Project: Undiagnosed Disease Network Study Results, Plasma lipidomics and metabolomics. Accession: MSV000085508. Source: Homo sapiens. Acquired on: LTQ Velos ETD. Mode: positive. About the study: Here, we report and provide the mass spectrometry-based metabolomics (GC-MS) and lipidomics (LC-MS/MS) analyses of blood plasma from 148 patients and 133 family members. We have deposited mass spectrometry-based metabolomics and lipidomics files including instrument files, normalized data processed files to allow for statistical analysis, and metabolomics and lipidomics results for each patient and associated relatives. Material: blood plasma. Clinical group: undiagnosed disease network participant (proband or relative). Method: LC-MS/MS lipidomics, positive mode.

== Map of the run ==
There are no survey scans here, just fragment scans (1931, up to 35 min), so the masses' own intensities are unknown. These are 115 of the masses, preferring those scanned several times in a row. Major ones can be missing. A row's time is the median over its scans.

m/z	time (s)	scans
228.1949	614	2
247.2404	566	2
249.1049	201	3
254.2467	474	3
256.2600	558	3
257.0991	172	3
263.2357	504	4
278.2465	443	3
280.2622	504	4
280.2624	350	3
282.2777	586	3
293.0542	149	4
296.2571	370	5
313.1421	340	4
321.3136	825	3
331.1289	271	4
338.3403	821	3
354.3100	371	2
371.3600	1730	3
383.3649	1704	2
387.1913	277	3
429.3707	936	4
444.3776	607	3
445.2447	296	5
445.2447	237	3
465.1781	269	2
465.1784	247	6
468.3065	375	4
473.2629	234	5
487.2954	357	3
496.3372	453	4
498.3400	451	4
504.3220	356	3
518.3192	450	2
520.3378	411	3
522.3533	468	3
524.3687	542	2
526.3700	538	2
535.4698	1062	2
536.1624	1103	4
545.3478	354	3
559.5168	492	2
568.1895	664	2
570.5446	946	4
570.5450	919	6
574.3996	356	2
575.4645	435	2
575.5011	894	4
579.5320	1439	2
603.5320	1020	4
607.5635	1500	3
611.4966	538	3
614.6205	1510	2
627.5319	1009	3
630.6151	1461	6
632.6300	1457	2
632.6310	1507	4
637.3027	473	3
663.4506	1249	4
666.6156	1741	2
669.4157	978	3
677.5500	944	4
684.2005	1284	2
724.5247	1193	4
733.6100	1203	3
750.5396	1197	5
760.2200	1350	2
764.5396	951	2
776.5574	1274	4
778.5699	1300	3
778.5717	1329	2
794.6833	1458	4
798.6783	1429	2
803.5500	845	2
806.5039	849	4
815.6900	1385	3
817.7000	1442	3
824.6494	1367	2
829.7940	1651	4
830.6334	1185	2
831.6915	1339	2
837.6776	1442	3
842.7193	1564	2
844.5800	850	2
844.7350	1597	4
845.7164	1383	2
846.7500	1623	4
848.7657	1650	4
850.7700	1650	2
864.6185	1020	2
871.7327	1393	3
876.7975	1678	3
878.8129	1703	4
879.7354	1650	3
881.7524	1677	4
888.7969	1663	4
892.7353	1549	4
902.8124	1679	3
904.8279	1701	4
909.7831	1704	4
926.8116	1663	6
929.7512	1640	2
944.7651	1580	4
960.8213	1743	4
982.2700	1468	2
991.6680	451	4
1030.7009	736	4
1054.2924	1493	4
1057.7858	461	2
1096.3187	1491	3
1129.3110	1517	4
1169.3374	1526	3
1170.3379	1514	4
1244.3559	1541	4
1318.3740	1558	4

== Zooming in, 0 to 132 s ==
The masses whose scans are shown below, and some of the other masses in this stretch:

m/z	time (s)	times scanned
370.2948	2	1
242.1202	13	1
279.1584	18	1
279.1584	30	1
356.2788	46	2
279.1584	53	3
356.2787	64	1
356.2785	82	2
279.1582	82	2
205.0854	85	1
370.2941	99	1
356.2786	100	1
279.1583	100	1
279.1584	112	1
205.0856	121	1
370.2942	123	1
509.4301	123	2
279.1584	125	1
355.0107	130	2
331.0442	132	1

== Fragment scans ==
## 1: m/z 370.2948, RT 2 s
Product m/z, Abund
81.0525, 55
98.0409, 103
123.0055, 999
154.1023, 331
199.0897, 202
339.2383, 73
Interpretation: Best ion formula, uncertain: C21H40NO4+. This scan alone may not settle the call. Some main peaks are unassigned, so the spectrum may be mixed.

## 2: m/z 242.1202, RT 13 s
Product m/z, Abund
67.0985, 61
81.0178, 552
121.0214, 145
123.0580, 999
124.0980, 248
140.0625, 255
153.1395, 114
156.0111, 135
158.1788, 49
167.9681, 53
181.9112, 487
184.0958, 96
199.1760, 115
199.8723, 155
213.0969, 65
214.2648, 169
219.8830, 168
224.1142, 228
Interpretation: Best ion formula, uncertain: C12H20NO2S+. This scan alone may not settle the call. Some main peaks are unassigned, so the spectrum may be mixed.

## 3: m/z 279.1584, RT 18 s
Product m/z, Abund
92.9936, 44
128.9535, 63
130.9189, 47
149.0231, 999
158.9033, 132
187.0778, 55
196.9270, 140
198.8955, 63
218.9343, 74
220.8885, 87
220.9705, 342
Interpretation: Ion C16H23O4+, likely [M+H]+ of C16H22O4; structure open. Estimated probability 0.71. Class: Benzene and substituted derivatives. This scan alone may not settle the call.
Annotated peaks:
- 149.0231 C8H5O3+
Possible structures for C16H22O4 [M+H]+ (probability):
- 0.22 Diisobutyl phthalate, CC(C)COC(=O)c1ccccc1C(=O)OCC(C)C
- 0.03 Octyl hydrogen phthalate, CCCCCCCCOC(=O)c1ccccc1C(=O)O
- 0.75 not listed

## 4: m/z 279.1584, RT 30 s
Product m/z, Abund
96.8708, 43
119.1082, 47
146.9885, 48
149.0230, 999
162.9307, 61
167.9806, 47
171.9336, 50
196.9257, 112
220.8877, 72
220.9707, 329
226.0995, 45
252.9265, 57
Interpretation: Composition C16H23O4+; not identified further. Estimated probability 0.93. Class: Benzene and substituted derivatives. This scan alone may not settle the call.
Annotated peaks:
- 149.0230 C8H5O3+
Possible structures for C16H22O4 [M+H]+ (probability):
- 0.22 Dibutyl phthalate, CCCCOC(=O)c1ccccc1C(=O)OCCCC
- 0.06 Diisobutyl phthalate, CC(C)COC(=O)c1ccccc1C(=O)OCC(C)C
- 0.05 Octyl hydrogen phthalate, CCCCCCCCOC(=O)c1ccccc1C(=O)O
- 0.67 not listed

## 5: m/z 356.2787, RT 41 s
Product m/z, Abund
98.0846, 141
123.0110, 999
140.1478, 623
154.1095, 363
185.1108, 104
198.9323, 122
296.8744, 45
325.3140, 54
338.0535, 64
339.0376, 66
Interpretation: Best ion formula, uncertain: C20H38NO4+. This scan alone may not settle the call. Some main peaks are unassigned, so the spectrum may be mixed.

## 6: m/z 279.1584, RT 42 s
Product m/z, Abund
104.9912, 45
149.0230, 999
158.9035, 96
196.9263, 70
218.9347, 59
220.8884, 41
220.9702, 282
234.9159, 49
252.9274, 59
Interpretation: Best ion formula, uncertain: C16H23O4+. This scan alone may not settle the call. Estimated probability 0.82.
Annotated peaks:
- 149.0230 C8H5O3+
Possible structures for C16H22O4 [M+H]+ (probability):
- 0.20 Dibutyl phthalate, CCCCOC(=O)c1ccccc1C(=O)OCCCC
- 0.06 Diisobutyl phthalate, CC(C)COC(=O)c1ccccc1C(=O)OCC(C)C
- 0.04 Octyl hydrogen phthalate, CCCCCCCCOC(=O)c1ccccc1C(=O)O
- 0.70 not listed

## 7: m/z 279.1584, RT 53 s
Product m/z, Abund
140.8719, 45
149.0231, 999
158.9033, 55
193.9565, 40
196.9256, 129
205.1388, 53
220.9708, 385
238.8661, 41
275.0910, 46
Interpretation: Ion C16H23O4+, likely [M+H]+ of C16H22O4; structure open. Estimated probability 0.85. Class: Benzene and substituted derivatives. This scan alone may not settle the call.
Annotated peaks:
- 149.0231 C8H5O3+

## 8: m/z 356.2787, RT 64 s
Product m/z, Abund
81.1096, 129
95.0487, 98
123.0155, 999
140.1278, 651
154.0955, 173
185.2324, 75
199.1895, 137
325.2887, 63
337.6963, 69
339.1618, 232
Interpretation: Best ion formula, uncertain: C20H38NO4+. This scan alone may not settle the call. Some main peaks are unassigned, so the spectrum may be mixed.

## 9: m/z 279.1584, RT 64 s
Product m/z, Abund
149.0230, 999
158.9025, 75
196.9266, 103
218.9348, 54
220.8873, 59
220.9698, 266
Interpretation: Ion C16H23O4+, likely [M+H]+ of C16H22O4; structure open. Estimated probability 0.94. Class: Benzene and substituted derivatives.
Annotated peaks:
- 149.0230 C8H5O3+

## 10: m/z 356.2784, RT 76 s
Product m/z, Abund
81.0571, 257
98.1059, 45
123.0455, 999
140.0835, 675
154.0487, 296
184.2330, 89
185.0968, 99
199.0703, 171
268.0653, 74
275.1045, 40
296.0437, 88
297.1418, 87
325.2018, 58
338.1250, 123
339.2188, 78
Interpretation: Best ion formula, uncertain: C20H38NO4+. This scan alone may not settle the call.

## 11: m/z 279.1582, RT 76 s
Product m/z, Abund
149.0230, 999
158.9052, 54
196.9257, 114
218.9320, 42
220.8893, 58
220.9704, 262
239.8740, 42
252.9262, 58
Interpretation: Ion C16H23O4+, likely [M+H]+ of C16H22O4; structure open. Estimated probability 0.86. Class: Benzene and substituted derivatives. This scan alone may not settle the call.
Annotated peaks:
- 149.0230 C8H5O3+

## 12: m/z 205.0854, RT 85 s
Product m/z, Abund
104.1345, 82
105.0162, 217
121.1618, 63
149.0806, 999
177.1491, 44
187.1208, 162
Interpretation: Best ion formula, uncertain: C12H13O3+. This scan alone may not settle the call. Some main peaks are unassigned, so the spectrum may be mixed.

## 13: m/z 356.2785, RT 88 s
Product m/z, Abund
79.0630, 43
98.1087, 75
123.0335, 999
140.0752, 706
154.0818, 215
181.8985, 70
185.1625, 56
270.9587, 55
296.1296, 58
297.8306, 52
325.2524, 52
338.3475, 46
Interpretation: Best ion formula, uncertain: C20H38NO4+. This scan alone may not settle the call. Some main peaks are unassigned, so the spectrum may be mixed.

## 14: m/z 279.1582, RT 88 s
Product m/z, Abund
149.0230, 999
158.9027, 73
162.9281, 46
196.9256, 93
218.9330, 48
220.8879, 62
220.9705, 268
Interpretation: Ion C16H23O4+, likely [M+H]+ of C16H22O4; structure open. Estimated probability 0.77. Class: Benzene and substituted derivatives. This scan alone may not settle the call.
Annotated peaks:
- 149.0230 C8H5O3+
Possible structures for C16H22O4 [M+H]+ (probability):
- 0.22 Octyl hydrogen phthalate, CCCCCCCCOC(=O)c1ccccc1C(=O)O
- 0.06 Dibutyl phthalate, CCCCOC(=O)c1ccccc1C(=O)OCCCC
- 0.06 Diisobutyl phthalate, CC(C)COC(=O)c1ccccc1C(=O)OCC(C)C
- 0.66 not listed

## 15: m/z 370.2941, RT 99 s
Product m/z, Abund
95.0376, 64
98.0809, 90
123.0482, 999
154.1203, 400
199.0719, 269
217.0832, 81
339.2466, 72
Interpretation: Best ion formula, uncertain: C21H40NO4+. This scan alone may not settle the call. Some main peaks are unassigned, so the spectrum may be mixed.

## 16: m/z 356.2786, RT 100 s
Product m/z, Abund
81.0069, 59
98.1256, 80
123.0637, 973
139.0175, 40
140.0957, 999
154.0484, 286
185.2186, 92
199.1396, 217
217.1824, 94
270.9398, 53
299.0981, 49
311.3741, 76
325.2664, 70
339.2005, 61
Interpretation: Best ion formula, uncertain: C20H38NO4+. This scan alone may not settle the call. Some main peaks are unassigned, so the spectrum may be mixed.

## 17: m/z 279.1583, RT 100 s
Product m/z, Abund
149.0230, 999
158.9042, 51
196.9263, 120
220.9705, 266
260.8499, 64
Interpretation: Ion C16H23O4+, likely [M+H]+ of C16H22O4; structure open. Estimated probability 0.94. Class: Benzene and substituted derivatives.
Annotated peaks:
- 149.0230 C8H5O3+

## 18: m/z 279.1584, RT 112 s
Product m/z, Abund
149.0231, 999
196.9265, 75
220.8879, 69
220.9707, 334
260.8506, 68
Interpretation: Ion C16H23O4+, likely [M+H]+ of C16H22O4; structure open. Estimated probability 0.94.
Annotated peaks:
- 149.0231 C8H5O3+

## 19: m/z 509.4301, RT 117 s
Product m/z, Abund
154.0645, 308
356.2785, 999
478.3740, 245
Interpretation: Tentative formulas, best first: C30H57N2O4+ 0.75. If right, neutral C30H56N2O4, [M+H]+. Under C30H57N2O4+: peaks explained: 356.2785 C20H38NO4+, 154.0645 C11H8N+.

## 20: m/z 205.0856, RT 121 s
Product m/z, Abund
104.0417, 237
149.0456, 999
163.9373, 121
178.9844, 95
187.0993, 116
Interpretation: Likely siloxane background ion. This scan alone may not settle the call. Estimated probability 0.90.

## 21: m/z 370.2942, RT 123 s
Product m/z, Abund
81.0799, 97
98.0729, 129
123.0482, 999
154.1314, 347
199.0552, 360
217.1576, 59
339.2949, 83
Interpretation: Best ion formula, uncertain: C21H40NO4+. This scan alone may not settle the call.

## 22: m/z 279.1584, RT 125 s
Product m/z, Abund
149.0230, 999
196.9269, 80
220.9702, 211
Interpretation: Ion C16H23O4+, likely [M+H]+ of C16H22O4; structure open. Estimated probability 0.94.
Annotated peaks:
- 149.0230 C8H5O3+

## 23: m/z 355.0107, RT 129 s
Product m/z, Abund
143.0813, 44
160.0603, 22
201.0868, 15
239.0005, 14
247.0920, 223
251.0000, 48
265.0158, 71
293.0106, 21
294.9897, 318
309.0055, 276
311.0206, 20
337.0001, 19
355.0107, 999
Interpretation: Mass differences fit CH2O2 to 309.0055, C2H4O2 to 294.9897. Small ions: 143.0813 C6H11N2O2+.

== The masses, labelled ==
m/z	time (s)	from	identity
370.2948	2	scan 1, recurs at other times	tentatively C21H40NO4+ (the spectrum may be mixed) (perhaps background, or a peak's tail)
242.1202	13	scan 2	tentatively C12H20NO2S+ (the spectrum may be mixed)
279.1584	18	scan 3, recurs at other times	probably C16H22O4 [M+H]+ (perhaps background, or a peak's tail)
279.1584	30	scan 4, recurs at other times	probably C16H23O4+ (perhaps background, or a peak's tail)
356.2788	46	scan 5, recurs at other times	tentatively C20H38NO4+ (the spectrum may be mixed) (perhaps background, or a peak's tail)
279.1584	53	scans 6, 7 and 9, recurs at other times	probably C16H22O4 [M+H]+ (perhaps background, or a peak's tail)
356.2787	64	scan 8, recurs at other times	tentatively C20H38NO4+ (the spectrum may be mixed) (perhaps background, or a peak's tail)
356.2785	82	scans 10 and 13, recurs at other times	tentatively C20H38NO4+ (perhaps background, or a peak's tail)
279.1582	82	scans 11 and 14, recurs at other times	probably C16H22O4 [M+H]+ (perhaps background, or a peak's tail)
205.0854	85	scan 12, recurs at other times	tentatively C12H13O3+ (the spectrum may be mixed) (perhaps background, or a peak's tail)
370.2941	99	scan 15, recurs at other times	tentatively C21H40NO4+ (the spectrum may be mixed) (perhaps background, or a peak's tail)
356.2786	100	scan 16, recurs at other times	tentatively C20H38NO4+ (the spectrum may be mixed) (perhaps background, or a peak's tail)
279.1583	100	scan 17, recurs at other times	probably C16H22O4 [M+H]+ (perhaps background, or a peak's tail)
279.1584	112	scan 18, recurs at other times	probably C16H22O4 [M+H]+ (perhaps background, or a peak's tail)
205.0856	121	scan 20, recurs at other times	probably a siloxane background ion (perhaps background, or a peak's tail)
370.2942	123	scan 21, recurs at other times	tentatively C21H40NO4+ (perhaps background, or a peak's tail)
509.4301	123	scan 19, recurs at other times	unassigned (perhaps background, or a peak's tail)
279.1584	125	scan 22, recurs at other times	probably C16H22O4 [M+H]+ (perhaps background, or a peak's tail)
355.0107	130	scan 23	unassigned
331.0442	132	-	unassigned